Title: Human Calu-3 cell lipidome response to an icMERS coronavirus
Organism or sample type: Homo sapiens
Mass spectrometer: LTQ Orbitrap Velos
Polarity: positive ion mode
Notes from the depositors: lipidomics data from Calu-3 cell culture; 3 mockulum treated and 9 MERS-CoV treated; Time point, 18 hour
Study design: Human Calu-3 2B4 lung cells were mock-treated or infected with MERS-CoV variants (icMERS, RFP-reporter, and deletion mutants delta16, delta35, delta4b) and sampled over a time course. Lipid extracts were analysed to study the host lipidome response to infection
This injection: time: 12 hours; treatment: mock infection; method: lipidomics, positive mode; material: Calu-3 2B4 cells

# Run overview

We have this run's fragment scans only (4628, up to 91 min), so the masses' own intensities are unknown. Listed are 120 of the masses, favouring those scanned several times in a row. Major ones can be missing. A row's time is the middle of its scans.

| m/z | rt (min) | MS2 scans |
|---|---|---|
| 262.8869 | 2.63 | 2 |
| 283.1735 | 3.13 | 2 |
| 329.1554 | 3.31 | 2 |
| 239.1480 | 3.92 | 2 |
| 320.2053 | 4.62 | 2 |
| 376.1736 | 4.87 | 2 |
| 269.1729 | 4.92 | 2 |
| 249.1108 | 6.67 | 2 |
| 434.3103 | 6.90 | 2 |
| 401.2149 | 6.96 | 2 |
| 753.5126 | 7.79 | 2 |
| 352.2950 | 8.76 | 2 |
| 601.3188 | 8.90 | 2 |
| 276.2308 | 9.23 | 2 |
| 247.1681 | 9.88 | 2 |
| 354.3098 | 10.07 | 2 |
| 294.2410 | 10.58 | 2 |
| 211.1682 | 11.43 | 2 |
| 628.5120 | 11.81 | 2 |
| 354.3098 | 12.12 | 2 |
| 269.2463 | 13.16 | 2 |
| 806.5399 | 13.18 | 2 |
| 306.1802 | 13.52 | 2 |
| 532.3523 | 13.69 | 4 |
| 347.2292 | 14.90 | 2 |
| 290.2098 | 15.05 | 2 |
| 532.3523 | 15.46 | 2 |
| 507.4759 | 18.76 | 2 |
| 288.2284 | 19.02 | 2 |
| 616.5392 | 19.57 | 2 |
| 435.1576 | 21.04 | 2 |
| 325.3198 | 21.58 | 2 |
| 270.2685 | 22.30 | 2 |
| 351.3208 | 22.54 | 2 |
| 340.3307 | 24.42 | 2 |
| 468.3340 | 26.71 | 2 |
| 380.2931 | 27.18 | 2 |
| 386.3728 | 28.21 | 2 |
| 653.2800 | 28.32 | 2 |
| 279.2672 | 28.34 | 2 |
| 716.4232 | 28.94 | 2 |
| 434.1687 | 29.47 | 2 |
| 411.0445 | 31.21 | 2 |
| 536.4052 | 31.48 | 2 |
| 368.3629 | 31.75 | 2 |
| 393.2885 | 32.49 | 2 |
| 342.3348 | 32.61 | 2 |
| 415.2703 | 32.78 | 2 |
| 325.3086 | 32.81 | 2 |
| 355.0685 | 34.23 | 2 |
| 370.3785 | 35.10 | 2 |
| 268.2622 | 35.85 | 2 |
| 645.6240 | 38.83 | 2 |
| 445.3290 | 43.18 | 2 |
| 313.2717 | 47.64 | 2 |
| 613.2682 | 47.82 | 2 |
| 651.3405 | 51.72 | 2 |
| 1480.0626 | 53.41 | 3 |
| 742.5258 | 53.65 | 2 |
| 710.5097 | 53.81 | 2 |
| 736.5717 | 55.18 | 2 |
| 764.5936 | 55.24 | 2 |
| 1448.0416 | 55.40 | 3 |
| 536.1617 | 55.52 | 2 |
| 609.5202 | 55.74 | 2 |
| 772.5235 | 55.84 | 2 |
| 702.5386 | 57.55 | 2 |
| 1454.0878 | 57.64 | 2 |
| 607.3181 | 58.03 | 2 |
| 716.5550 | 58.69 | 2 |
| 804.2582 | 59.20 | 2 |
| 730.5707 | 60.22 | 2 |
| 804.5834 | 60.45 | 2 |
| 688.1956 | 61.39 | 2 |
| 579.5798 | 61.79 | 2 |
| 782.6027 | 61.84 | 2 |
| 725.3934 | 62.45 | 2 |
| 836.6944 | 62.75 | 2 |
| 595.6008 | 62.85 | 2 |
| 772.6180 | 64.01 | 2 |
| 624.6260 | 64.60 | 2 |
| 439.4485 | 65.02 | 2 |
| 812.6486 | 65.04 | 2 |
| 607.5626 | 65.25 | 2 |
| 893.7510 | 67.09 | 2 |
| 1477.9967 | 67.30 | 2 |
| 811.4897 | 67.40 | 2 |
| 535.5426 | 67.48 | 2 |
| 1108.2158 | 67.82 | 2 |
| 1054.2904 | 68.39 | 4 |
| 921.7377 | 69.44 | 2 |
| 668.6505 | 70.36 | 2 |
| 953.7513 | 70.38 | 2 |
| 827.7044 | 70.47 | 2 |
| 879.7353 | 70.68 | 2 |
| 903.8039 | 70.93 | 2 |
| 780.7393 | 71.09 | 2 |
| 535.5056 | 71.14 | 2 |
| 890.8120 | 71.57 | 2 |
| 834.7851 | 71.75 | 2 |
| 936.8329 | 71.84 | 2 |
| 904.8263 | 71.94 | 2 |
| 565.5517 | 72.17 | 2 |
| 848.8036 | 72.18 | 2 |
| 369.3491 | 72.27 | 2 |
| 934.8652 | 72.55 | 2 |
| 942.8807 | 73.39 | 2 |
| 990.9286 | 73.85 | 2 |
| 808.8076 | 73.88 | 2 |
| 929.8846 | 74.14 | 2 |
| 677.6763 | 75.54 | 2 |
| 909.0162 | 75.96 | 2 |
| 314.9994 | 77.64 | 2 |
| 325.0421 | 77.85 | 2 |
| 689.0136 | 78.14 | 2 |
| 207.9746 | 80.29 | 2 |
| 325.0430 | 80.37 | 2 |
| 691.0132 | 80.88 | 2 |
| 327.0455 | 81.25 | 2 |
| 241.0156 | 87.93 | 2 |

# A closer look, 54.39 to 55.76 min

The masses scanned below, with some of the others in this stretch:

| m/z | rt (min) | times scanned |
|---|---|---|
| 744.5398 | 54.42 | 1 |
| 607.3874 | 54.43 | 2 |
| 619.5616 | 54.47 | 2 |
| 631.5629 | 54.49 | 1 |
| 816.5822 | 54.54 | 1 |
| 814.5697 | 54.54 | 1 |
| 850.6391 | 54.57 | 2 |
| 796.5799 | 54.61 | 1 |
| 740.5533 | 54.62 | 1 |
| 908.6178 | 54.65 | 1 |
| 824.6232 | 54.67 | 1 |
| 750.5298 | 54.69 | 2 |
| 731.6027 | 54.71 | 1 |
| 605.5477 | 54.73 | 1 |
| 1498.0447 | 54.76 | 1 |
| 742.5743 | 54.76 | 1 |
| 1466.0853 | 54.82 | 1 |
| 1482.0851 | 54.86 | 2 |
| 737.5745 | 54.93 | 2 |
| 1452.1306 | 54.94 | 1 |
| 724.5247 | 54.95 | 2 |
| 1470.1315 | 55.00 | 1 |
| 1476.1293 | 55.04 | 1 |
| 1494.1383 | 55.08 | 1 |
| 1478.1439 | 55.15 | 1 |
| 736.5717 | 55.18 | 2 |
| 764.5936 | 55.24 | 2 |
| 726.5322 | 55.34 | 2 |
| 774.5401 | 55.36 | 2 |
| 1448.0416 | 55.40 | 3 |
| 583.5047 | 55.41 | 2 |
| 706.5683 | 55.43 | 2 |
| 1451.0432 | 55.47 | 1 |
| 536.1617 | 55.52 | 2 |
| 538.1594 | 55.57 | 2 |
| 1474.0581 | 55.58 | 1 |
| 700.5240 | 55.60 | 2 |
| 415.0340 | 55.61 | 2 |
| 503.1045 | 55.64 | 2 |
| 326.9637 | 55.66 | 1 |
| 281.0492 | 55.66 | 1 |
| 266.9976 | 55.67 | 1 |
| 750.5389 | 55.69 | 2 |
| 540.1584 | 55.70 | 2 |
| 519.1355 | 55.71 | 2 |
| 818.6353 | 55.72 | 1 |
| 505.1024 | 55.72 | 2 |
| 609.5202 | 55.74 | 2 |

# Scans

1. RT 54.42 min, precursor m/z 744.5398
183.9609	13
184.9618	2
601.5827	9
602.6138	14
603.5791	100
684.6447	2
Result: Tentative composition C41H77NO8P+. What was isolated is the M+2 isotope of that ion.

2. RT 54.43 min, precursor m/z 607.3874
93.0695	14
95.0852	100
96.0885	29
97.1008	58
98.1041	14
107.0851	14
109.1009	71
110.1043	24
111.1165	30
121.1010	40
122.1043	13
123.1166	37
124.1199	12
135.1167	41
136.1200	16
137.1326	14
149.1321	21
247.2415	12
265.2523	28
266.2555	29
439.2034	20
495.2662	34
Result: Likely formula C38H55O4P ([M+H]+, ion C38H56O4P+). This scan alone may not settle the call. (p = 0.78).
Assigned peaks: 93.0695: C7H9+; 95.0852: C7H11+; 97.1008: C7H13+; 107.0851: C8H11+; 109.1009: C8H13+; 111.1165: C8H15+; 121.1010: C9H13+; 123.1166: C9H15+; 135.1167: C10H15+; 137.1326: C10H17+; 149.1321: C11H17+; 247.2415: C18H31+; 265.2523: C18H33O+; 439.2034: C26H32O4P+; 495.2662: C30H40O4P+
Possible structures for C38H55O4P [M+H]+ (probability): 0.11 CC(C)(C)c1ccc(OP(=O)(Oc2ccc(C(C)(C)C)cc2C(C)(C)C)Oc2ccc(C(C)(C)C)cc2C(C)(C)C)cc1 (in silico); 0.03 (2-tert-butylphenyl) bis(2,4-ditert-butylphenyl) phosphate, CC(C)(C)c1ccc(OP(=O)(Oc2ccccc2C(C)(C)C)Oc2ccc(C(C)(C)C)cc2C(C)(C)C)c(C(C)(C)C)c1; 0.86 other

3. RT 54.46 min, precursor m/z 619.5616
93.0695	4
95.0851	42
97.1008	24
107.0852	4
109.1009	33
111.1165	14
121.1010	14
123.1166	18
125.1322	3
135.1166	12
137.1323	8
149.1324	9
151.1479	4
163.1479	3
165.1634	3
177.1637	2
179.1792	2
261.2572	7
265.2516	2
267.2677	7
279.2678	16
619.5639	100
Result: Likely formula C40H76O5 ([M+H-H2O]+, ion C40H75O4+). (p = 0.92).
Assigned peaks: 93.0695: C7H9+; 95.0851: C7H11+; 97.1008: C7H13+; 107.0852: C8H11+; 109.1009: C8H13+; 111.1165: C8H15+; 121.1010: C9H13+; 123.1166: C9H15+; 125.1322: C9H17+; 135.1166: C10H15+; 137.1323: C10H17+; 149.1324: C11H17+; 151.1479: C11H19+; 163.1479: C12H19+; 165.1634: C12H21+; 177.1637: C13H21+; 179.1792: C13H23+; 261.2572: C19H33+; 265.2516: C18H33O+; 267.2677: C18H35O+; 279.2678: C19H35O+; 619.5639: precursor

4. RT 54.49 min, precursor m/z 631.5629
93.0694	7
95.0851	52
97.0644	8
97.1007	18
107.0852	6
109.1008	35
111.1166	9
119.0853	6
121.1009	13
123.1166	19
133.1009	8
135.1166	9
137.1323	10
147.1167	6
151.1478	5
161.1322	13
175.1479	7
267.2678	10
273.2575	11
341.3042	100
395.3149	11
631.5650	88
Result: Likely formula C41H76O5 ([M+H-H2O]+, ion C41H75O4+). (p = 0.91). Likely class: Glycerolipids.
Assigned peaks: 93.0694: C7H9+; 95.0851: C7H11+; 97.0644: C6H9O+; 97.1007: C7H13+; 107.0852: C8H11+; 109.1008: C8H13+; 111.1166: C8H15+; 119.0853: C9H11+; 121.1009: C9H13+; 123.1166: C9H15+; 133.1009: C10H13+; 135.1166: C10H15+; 137.1323: C10H17+; 147.1167: C11H15+; 151.1478: C11H19+; 161.1322: C12H17+; 175.1479: C13H19+; 267.2678: C18H35O+; 273.2575: C20H33+; 341.3042: C21H41O3+; 395.3149: C24H43O4+; 631.5650: precursor

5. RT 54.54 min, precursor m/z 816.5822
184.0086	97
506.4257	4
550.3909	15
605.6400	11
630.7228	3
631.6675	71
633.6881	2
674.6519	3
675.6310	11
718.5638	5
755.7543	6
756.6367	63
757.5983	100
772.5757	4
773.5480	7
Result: Tentative composition C46H84NNaO7P+. This ion alone may not settle the call.

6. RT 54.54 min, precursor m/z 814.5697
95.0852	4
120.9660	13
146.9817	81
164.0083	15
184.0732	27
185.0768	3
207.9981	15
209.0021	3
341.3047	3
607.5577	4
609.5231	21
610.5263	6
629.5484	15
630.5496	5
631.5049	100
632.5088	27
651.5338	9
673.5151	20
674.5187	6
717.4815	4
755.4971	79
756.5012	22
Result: Probably PC O-38:6, C46H82NO7P, as [M+Na]+. (p = 0.79).
Assigned peaks: 95.0852: C7H11+; 146.9817: C2H5NaO4P+; 164.0083: C2H8NNaO4P+; 207.9981: C3H8NNaO6P+; 755.4971: C43H73NaO7P+

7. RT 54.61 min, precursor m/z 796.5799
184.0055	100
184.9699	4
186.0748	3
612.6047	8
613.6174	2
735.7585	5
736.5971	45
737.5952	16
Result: Tentative composition C45H83NO8P+. This scan alone may not settle the call.

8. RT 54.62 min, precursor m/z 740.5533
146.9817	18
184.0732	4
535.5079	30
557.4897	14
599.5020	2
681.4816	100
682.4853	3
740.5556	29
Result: A weak lead: PC O-32:1, C40H80NO7P, [M+Na]+. (p = 0.55).
Assigned peaks: 146.9817: C2H5NaO4P+; 681.4816: C37H71NaO7P+; 740.5556: precursor

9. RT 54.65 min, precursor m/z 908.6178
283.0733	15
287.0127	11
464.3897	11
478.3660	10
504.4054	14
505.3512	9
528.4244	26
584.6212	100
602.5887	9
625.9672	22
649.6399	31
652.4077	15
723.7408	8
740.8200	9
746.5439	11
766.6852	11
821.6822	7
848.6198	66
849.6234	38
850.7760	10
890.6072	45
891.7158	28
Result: Tentative composition C47H91NO13P+. This scan alone may not settle the call.

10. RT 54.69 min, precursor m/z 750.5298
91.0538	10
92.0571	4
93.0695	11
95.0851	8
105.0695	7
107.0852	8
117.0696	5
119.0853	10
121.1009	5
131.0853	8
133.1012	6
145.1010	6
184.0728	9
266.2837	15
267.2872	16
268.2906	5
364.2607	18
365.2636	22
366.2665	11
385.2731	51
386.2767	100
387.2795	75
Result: Low-mass fragments fit 145.1010 C11H13+, 133.1012 C10H13+, 131.0853 C10H11+, 121.1009 C9H13+, 119.0853 C9H11+, 117.0696 C9H9+, 107.0852 C8H11+, 105.0695 C8H9+, 95.0851 C7H11+, 93.0695 C7H9+, 91.0538 C7H7+. No formula scored well. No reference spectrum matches.

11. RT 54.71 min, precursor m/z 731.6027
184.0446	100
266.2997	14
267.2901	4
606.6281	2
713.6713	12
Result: Tentative composition C41H84N2O6P+. This scan alone may not settle the call.

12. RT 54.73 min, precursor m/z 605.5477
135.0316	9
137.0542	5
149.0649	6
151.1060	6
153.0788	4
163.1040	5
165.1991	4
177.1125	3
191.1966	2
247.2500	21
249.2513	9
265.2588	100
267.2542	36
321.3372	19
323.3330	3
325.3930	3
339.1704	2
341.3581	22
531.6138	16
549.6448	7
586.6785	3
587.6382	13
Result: Tentative composition C39H73O4+.

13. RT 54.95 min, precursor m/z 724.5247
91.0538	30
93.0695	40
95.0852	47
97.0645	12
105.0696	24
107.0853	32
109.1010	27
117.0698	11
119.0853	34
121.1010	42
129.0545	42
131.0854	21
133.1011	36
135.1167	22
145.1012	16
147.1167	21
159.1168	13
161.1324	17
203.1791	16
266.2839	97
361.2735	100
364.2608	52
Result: The ion is C41H75NO7P+. (p = 1.00).
Assigned peaks: 91.0538: C7H7+; 93.0695: C7H9+; 95.0852: C7H11+; 97.0645: C6H9O+; 105.0696: C8H9+; 107.0853: C8H11+; 109.1010: C8H13+; 117.0698: C9H9+; 119.0853: C9H11+; 121.1010: C9H13+; 129.0545: C6H9O3+; 131.0854: C10H11+; 133.1011: C10H13+; 135.1167: C10H15+; 145.1012: C11H13+; 147.1167: C11H15+; 159.1168: C12H15+; 161.1324: C12H17+; 203.1791: C15H23+; 266.2839: C18H36N+; 361.2735: C23H37O3+; 364.2608: C18H39NO4P+

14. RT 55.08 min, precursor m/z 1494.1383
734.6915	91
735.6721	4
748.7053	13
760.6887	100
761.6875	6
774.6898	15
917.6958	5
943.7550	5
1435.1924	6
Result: Tentative composition C80H164N2NaO16P2+. This ion alone may not settle the call. Much of the strong signal is not assigned to this ion.

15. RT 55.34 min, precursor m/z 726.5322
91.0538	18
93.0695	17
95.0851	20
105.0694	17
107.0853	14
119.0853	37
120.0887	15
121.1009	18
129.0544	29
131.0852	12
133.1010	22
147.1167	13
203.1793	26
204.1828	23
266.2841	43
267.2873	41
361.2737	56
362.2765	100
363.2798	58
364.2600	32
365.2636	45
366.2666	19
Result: Low-mass fragments fit 147.1167 C11H15+, 133.1010 C10H13+, 131.0852 C10H11+, 129.0544 C6H9O3+, 121.1009 C9H13+, 119.0853 C9H11+, 107.0853 C8H11+, 105.0694 C8H9+, 95.0851 C7H11+, 93.0695 C7H9+, 91.0538 C7H7+. No formula scored well. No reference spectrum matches.

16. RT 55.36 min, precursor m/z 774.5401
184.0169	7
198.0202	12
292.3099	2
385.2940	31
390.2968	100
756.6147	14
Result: Tentative composition C45H77NO7P+. This scan alone may not settle the call.

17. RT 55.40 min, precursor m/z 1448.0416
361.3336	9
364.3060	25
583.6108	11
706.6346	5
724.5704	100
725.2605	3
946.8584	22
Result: Tentative composition C82H149N2O14P2+. This ion alone may not settle the call. Much of the strong signal is not assigned to this ion.

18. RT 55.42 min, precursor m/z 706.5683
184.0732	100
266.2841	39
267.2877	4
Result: Probably PC O-31:0, C39H80NO7P, as [M+H]+. (p = 0.72).
Assigned peaks: 184.0732: C5H15NO4P+; 266.2841: C18H36N+

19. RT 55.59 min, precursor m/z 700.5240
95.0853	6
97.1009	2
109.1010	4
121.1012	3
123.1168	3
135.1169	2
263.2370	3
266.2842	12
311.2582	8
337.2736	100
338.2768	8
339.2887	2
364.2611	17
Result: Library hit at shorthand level: PE O-34:3 | C39H74NO7P | [M+H]+.
Assigned peaks: 95.0853: C7H11+; 97.1009: C7H13+; 109.1010: C8H13+; 121.1012: C9H13+; 123.1168: C9H15+; 135.1169: C10H15+; 263.2370: C18H31O+; 266.2842: C18H36N+; 337.2736: C21H37O3+; 364.2611: C18H39NO4P+

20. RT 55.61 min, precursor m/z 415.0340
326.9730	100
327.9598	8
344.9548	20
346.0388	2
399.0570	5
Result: Reads as inorganic or metal-containing ion. (p = 0.65)

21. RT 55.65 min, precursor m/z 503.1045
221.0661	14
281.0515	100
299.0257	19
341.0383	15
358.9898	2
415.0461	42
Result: Reads as siloxane background ion. This scan alone may not settle the call. (p = 0.93)

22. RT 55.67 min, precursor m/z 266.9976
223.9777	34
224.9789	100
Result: Reads as inorganic or metal-containing ion. This scan alone may not settle the call. (p = 0.78)

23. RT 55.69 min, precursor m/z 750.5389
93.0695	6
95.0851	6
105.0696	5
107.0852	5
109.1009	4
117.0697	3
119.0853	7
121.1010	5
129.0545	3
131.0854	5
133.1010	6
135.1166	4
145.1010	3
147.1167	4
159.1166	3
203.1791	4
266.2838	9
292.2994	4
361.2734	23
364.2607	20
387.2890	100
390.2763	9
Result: The ion is C43H77NO7P+. (p = 1.00).
Assigned peaks: 93.0695: C7H9+; 95.0851: C7H11+; 105.0696: C8H9+; 107.0852: C8H11+; 119.0853: C9H11+; 121.1010: C9H13+; 131.0854: C10H11+; 133.1010: C10H13+; 203.1791: C15H23+; 266.2838: C18H36N+; 292.2994: C20H38N+; 361.2734: C23H37O3+; 364.2607: C18H39NO4P+; 387.2890: C25H39O3+; 390.2763: C20H41NO4P+

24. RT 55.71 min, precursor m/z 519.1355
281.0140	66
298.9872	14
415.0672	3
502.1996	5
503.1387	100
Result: Reads as siloxane background ion. This scan alone may not settle the call. (p = 0.93)

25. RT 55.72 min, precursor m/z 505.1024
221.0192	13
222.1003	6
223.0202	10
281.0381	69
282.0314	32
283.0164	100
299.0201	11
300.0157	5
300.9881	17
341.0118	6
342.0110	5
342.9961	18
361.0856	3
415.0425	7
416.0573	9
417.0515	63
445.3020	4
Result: Reads as siloxane background ion. This scan alone may not settle the call. (p = 0.93)

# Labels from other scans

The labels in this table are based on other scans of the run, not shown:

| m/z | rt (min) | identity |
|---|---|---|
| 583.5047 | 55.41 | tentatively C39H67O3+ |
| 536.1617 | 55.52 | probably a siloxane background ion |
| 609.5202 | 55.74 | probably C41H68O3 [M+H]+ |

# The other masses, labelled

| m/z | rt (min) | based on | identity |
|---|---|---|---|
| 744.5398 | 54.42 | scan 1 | perhaps an isotope peak of C41H77NO8P+ |
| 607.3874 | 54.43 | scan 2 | probably C38H55O4P [M+H]+ |
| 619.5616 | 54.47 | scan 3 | probably C40H76O5 [M+H-H2O]+ |
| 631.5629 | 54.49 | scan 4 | probably C41H76O5 [M+H-H2O]+ |
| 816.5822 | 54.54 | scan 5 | tentatively C46H84NNaO7P+ |
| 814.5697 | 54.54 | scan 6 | likely PC O-38:6, C46H82NO7P [M+Na]+ |
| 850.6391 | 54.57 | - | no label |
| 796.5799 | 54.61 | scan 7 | tentatively C45H83NO8P+ |
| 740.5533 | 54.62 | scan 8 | tentatively PC O-32:1, C40H80NO7P [M+Na]+ |
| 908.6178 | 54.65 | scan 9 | tentatively C47H91NO13P+ |
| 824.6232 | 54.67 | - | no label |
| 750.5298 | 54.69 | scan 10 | no label |
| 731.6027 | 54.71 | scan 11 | tentatively C41H84N2O6P+ |
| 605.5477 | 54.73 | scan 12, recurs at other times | tentatively C39H73O4+ (perhaps background, or a peak's tail) |
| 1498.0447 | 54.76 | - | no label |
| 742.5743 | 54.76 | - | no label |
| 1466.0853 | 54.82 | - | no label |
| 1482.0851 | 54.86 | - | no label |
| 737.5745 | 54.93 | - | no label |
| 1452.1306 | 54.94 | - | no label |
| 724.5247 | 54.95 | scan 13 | C41H75NO7P+ |
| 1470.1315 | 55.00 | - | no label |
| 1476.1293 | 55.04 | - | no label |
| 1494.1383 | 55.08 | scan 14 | tentatively C80H164N2NaO16P2+ (the spectrum may be mixed) |
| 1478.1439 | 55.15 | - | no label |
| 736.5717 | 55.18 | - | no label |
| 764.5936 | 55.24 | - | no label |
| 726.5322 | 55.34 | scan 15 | no label |
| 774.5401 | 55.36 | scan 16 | tentatively C45H77NO7P+ |
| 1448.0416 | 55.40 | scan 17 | tentatively C82H149N2O14P2+ (the spectrum may be mixed) |
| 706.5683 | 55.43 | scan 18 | likely PC O-31:0, C39H80NO7P [M+H]+ |
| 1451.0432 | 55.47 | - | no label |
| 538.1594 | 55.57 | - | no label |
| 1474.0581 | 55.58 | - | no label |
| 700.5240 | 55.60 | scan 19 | putatively PE O-34:3, C39H74NO7P [M+H]+ |
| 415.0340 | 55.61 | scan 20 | probably an inorganic or metal-containing ion |
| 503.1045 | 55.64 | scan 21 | probably a siloxane background ion |
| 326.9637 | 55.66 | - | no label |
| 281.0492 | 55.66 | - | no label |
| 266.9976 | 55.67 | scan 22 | probably an inorganic or metal-containing ion |
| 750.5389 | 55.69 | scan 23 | C43H77NO7P+ |
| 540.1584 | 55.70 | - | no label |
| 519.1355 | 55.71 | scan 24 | probably a siloxane background ion |
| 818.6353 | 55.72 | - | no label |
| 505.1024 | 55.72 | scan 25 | probably a siloxane background ion |